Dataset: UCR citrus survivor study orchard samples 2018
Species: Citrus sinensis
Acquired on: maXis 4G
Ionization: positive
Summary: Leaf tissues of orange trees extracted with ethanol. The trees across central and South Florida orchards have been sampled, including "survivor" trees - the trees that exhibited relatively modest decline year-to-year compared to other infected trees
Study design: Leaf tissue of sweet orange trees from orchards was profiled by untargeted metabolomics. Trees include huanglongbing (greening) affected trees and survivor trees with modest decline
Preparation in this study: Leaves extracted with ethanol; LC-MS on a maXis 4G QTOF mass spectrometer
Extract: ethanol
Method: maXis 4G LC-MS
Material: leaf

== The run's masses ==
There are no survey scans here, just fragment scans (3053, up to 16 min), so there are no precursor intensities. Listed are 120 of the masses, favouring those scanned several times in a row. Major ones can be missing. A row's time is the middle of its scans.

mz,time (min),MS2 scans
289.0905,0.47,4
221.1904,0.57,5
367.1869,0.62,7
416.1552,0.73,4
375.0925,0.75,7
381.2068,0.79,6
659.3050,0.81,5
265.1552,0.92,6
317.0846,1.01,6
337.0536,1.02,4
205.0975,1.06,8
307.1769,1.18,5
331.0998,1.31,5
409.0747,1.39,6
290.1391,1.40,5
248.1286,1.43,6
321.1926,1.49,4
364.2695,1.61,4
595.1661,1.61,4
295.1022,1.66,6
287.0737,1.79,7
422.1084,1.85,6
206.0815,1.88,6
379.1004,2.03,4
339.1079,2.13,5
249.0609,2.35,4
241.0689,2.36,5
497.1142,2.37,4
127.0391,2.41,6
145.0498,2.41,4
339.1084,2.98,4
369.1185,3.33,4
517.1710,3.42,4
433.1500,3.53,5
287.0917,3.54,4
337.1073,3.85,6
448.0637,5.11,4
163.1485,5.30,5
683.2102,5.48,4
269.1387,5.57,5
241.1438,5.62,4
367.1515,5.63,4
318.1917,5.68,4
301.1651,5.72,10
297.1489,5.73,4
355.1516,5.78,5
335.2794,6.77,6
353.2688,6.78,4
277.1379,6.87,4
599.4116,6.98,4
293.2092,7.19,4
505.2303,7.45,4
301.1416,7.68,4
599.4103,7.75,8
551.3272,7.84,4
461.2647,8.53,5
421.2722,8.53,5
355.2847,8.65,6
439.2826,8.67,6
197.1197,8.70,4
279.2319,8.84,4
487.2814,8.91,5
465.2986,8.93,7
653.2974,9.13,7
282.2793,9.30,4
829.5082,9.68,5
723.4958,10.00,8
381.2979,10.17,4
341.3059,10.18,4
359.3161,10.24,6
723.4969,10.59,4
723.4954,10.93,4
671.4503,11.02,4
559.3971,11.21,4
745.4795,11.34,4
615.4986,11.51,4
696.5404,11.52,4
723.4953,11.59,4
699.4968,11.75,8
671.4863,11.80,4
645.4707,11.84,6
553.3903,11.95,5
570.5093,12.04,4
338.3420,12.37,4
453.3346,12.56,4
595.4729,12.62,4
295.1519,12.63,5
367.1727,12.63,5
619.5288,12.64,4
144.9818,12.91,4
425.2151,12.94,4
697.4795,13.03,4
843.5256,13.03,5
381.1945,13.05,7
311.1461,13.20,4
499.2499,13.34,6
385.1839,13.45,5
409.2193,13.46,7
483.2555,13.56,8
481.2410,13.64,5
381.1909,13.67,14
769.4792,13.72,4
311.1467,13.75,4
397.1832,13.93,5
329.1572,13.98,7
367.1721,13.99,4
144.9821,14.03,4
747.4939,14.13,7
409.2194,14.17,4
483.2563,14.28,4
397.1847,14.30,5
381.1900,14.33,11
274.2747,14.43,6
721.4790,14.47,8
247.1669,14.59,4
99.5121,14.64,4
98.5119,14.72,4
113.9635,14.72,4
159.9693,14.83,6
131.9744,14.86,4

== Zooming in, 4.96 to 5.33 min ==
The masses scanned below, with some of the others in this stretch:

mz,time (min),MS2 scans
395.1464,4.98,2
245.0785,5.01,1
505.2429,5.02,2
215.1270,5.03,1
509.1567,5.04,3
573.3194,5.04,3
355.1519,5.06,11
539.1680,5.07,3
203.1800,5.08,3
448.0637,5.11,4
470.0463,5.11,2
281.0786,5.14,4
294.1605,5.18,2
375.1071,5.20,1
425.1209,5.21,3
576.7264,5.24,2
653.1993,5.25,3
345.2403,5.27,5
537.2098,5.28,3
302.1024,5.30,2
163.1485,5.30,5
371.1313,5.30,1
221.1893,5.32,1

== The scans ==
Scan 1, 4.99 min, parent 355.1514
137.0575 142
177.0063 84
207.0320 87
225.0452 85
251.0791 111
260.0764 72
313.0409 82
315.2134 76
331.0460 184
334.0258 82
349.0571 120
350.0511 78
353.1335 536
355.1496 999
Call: Tentative composition C19H24NaO5+. This scan alone may not settle the call.

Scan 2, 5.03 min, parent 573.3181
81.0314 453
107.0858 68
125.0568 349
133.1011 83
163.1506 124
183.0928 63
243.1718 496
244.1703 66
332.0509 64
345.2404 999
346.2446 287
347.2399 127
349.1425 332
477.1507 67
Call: Tentative composition C34H46NaO6+. Estimated probability 0.57.
Assigned peaks:
- 349.1425 C22H21O4+
- 345.2404 C20H34NaO3+
- 243.1718 C15H24NaO+
- 133.1011 C10H13+
- 125.0568 C5H10NaO2+
- 107.0858 C8H11+
- 81.0314 C3H6NaO+

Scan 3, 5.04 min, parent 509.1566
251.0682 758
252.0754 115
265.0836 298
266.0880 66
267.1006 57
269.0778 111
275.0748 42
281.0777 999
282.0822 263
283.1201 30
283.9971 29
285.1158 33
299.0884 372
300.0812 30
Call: Reads as metal adduct ion. Estimated probability 0.57.

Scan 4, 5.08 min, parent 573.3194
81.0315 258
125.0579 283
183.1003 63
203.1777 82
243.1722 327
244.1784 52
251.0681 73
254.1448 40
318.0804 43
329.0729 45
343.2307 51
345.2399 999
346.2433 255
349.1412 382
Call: Tentative composition C34H46NaO6+. Estimated probability 0.57.
Assigned peaks:
- 349.1412 C20H22NaO4+
- 345.2399 C20H34NaO3+
- 251.0681 C14H12NaO3+
- 243.1722 C15H24NaO+
- 125.0579 C5H10NaO2+
- 81.0315 C3H6NaO+

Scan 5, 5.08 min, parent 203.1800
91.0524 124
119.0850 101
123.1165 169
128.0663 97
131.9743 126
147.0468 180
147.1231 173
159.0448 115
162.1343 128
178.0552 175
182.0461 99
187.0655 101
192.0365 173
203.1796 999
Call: Tentative composition C15H23+. This scan alone may not settle the call. Some main peaks are unassigned, so the spectrum may be mixed.

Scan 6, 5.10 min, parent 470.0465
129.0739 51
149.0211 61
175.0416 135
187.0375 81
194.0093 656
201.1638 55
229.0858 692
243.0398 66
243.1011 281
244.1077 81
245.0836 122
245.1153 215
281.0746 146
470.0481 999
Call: Formula: undetermined. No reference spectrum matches.

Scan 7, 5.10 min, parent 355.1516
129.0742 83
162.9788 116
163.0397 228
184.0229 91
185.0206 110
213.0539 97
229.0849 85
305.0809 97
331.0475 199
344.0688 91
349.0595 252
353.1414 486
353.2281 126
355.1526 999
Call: Tentative composition C19H24NaO5+.

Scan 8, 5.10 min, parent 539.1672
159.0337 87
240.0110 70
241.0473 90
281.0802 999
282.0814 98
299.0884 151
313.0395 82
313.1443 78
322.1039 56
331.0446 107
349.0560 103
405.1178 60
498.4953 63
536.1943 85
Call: The ion is C30H28NaO8+. Estimated probability 0.96.
Assigned peaks:
- 331.0446 C16H11O8+
- 313.1443 C19H21O4+
- 299.0884 C15H16NaO5+
- 281.0802 C17H13O4+
- 241.0473 C12H10NaO4+

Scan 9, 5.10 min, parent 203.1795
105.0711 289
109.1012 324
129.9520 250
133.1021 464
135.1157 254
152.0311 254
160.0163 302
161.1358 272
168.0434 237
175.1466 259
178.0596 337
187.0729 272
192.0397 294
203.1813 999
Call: Mass differences fit C5H8 to 135.1157. Low-mass fragments fit 109.1012 C8H13+. Formula: undetermined. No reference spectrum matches.

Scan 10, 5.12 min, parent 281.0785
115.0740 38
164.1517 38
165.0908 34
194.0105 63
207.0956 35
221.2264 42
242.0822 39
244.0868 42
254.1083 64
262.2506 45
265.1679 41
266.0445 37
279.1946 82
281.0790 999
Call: Tentative composition C15H14NaO4+. This scan alone may not settle the call.

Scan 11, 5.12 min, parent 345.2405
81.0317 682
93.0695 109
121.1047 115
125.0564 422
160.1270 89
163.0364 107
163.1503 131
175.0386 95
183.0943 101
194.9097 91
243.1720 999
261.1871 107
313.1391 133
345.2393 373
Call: Tentative composition C20H34NaO3+. Estimated probability 0.73.
Assigned peaks:
- 345.2393 C20H34NaO3+ precursor
- 243.1720 C15H24NaO+
- 163.0364 C7H8NaO3+
- 125.0564 C5H10NaO2+
- 93.0695 C7H9+
- 81.0317 C3H6NaO+

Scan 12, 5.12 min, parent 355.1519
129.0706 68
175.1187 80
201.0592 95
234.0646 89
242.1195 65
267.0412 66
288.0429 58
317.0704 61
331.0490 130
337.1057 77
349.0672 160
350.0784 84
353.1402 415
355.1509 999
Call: Tentative composition C19H24NaO5+. This scan alone may not settle the call.

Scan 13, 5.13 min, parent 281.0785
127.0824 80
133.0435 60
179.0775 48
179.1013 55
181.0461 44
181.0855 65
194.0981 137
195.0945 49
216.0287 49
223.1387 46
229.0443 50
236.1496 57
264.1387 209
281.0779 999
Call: Tentative composition C15H14NaO4+. This scan alone may not settle the call.

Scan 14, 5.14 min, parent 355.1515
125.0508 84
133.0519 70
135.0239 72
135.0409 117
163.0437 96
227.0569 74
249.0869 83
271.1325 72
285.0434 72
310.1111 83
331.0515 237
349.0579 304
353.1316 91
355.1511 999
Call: Tentative composition C19H24NaO5+. This scan alone may not settle the call.

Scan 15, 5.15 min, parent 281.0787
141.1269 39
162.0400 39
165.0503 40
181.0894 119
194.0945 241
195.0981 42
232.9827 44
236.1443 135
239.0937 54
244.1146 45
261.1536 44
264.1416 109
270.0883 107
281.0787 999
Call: Tentative composition C15H14NaO4+.

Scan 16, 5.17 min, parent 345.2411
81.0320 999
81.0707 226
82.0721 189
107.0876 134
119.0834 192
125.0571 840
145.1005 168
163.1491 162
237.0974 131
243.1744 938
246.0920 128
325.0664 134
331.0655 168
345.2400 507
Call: Tentative composition C20H34NaO3+. This scan alone may not settle the call.

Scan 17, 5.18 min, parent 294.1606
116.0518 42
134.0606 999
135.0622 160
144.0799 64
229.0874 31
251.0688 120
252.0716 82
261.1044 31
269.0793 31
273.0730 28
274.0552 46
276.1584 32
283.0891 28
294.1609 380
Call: C18H20N3O+; most likely C18H19N3O as [M+H]+. No structure assigned. This scan alone may not settle the call. Estimated probability 0.86.
Structure candidates for C18H19N3O [M+H]+, most likely first:
- N-[2-(1H-indol-3-yl)ethyl]-2-(methylamino)benzamide, CNc1ccccc1C(=O)NCCc1c[nH]c2ccccc12: 25%
- 2-(2-aminophenyl)-N-[2-(1H-indol-3-yl)ethyl]acetamide, Nc1ccccc1CC(=O)NCCc1c[nH]c2ccccc12 (in silico): 3%
- none of these: 72%
Assigned peaks:
- 294.1609 C18H20N3O+ precursor
- 144.0799 C10H10N+
- 134.0606 C8H8NO+

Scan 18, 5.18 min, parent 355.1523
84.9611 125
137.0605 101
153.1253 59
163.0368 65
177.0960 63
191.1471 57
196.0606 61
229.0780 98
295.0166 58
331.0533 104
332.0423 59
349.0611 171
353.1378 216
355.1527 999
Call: Tentative composition C19H24NaO5+. This scan alone may not settle the call.

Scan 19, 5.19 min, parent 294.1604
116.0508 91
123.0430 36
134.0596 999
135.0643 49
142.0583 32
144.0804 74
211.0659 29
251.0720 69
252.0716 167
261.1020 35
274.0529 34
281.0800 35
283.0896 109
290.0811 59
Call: C18H20N3O+; most likely C18H19N3O as [M+H]+. No structure assigned. Estimated probability 0.93.
Structure candidates for C18H19N3O [M+H]+, most likely first:
- N-[2-(1H-indol-3-yl)ethyl]-2-(methylamino)benzamide, CNc1ccccc1C(=O)NCCc1c[nH]c2ccccc12: 31%
- 2-(2-aminophenyl)-N-[2-(1H-indol-3-yl)ethyl]acetamide, Nc1ccccc1CC(=O)NCCc1c[nH]c2ccccc12 (in silico): 4%
- none of these: 65%
Assigned peaks:
- 144.0804 C10H10N+
- 134.0596 C8H8NO+

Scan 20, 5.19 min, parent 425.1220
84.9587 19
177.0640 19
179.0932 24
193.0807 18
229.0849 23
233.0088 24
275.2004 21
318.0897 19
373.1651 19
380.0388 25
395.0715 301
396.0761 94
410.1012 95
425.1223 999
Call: C21H22NaO8+; most likely C21H22O8 as [M+Na]+. No structure assigned. Estimated probability 0.79. Class: Flavonoids.
Assigned peaks:
- 425.1223 C21H22NaO8+ precursor
- 395.0715 C19H16NaO8+ (C2H6 lost)
- 229.0849 C14H13O3+

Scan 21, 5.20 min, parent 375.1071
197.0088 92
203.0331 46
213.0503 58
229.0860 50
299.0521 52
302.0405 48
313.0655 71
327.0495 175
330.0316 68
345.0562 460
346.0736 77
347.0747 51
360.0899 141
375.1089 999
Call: C19H19O8+; most likely C19H18O8 as [M+H]+. No structure assigned.

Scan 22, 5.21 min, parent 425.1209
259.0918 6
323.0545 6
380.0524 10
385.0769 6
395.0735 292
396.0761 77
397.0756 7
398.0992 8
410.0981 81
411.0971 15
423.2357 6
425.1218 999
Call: C21H22NaO8+; most likely C21H22O8 as [M+Na]+. No structure assigned. This scan alone may not settle the call. Estimated probability 0.78.
Assigned peaks:
- 425.1218 C21H22NaO8+ precursor
- 410.0981 C20H19NaO8+•
- 395.0735 C19H16NaO8+ (C2H6 lost)

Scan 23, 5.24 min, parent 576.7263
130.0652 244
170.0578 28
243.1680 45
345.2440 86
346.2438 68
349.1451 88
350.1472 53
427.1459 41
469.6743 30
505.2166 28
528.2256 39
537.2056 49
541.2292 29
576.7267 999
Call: Low-mass fragments fit 130.0652 C9H8N+. Commonly read as 130.0652 (indole methylene), though other structures fit. Formula: undetermined. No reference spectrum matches.

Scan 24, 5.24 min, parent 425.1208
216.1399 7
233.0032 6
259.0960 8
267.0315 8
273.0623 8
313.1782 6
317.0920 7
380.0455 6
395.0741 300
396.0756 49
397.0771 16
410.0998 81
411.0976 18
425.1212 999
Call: C21H22NaO8+; most likely C21H22O8 as [M+Na]+. No structure assigned. This scan alone may not settle the call. Estimated probability 0.78.
Assigned peaks:
- 425.1212 C21H22NaO8+ precursor
- 395.0741 C19H16NaO8+ (C2H6 lost)

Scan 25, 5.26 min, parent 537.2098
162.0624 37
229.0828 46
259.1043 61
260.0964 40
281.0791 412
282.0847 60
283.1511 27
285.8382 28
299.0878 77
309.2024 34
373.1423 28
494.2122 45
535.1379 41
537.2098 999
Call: Tentative composition C28H34NaO9+. This scan alone may not settle the call. Estimated probability 0.81.
Assigned peaks:
- 537.2098 C28H34NaO9+ precursor
- 373.1423 C22H22NaO4+
- 299.0878 C15H16NaO5+
- 283.1511 C13H24NaO5+
- 281.0791 C15H14NaO4+
- 229.0828 C12H14NaO3+

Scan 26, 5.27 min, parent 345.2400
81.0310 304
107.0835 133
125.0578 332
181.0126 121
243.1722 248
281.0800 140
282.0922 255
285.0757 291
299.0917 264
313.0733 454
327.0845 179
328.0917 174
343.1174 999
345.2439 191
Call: The ion is C20H34NaO3+. This scan alone may not settle the call. Some main peaks are unassigned, so the spectrum may be mixed.

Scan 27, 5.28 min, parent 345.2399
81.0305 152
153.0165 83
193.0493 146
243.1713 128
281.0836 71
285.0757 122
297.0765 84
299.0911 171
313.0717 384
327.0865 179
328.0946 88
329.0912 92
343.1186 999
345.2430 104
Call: The ion is C20H34NaO3+. This scan alone may not settle the call. Some main peaks are unassigned, so the spectrum may be mixed.

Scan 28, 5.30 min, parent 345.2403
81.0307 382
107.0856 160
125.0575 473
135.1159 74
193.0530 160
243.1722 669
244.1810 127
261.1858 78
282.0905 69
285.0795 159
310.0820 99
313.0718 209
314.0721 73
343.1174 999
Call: Tentative composition C20H34NaO3+. Estimated probability 0.59.
Assigned peaks:
- 261.1858 C17H25O2+
- 244.1810 C17H24O+•
- 243.1722 C15H24NaO+
- 135.1159 C10H15+
- 125.0575 C5H10NaO2+
- 107.0856 C8H11+
- 81.0307 C3H6NaO+

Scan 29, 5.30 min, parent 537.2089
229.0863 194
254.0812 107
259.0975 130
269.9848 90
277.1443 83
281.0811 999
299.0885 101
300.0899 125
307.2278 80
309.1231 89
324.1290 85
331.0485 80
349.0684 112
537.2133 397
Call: Tentative composition C28H34NaO9+. This scan alone may not settle the call. Estimated probability 0.81.
Assigned peaks:
- 537.2133 C28H34NaO9+ precursor
- 349.0684 C18H14NaO6+
- 299.0885 C15H16NaO5+
- 281.0811 C17H13O4+
- 277.1443 C16H21O4+
- 229.0863 C14H13O3+

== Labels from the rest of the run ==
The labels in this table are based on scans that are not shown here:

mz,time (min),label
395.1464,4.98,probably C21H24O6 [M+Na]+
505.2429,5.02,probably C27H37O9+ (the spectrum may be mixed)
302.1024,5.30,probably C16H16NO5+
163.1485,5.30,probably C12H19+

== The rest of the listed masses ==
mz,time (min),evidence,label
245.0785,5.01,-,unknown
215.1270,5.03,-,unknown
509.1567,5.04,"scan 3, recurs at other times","probably a metal adduct ion (perhaps background, or a peak's tail)"
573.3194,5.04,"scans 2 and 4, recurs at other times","tentatively C34H46NaO6+ (perhaps background, or a peak's tail)"
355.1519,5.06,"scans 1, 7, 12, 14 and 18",tentatively C19H24NaO5+
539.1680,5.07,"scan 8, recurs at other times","C30H28NaO8+ (perhaps background, or a peak's tail)"
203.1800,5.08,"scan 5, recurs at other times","tentatively C15H23+ (the spectrum may be mixed) (perhaps background, or a peak's tail)"
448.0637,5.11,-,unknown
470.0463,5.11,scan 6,unknown
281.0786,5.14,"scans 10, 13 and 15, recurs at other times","tentatively C15H14NaO4+ (perhaps background, or a peak's tail)"
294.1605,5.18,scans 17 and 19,probably C18H19N3O [M+H]+
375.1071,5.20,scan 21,probably C19H18O8 [M+H]+
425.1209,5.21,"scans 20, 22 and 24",probably C21H22O8 [M+Na]+
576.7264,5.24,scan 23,unknown
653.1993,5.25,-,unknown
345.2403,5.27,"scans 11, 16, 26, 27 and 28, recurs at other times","tentatively C20H34NaO3+ (perhaps background, or a peak's tail)"
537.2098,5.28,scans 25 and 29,tentatively C28H34NaO9+
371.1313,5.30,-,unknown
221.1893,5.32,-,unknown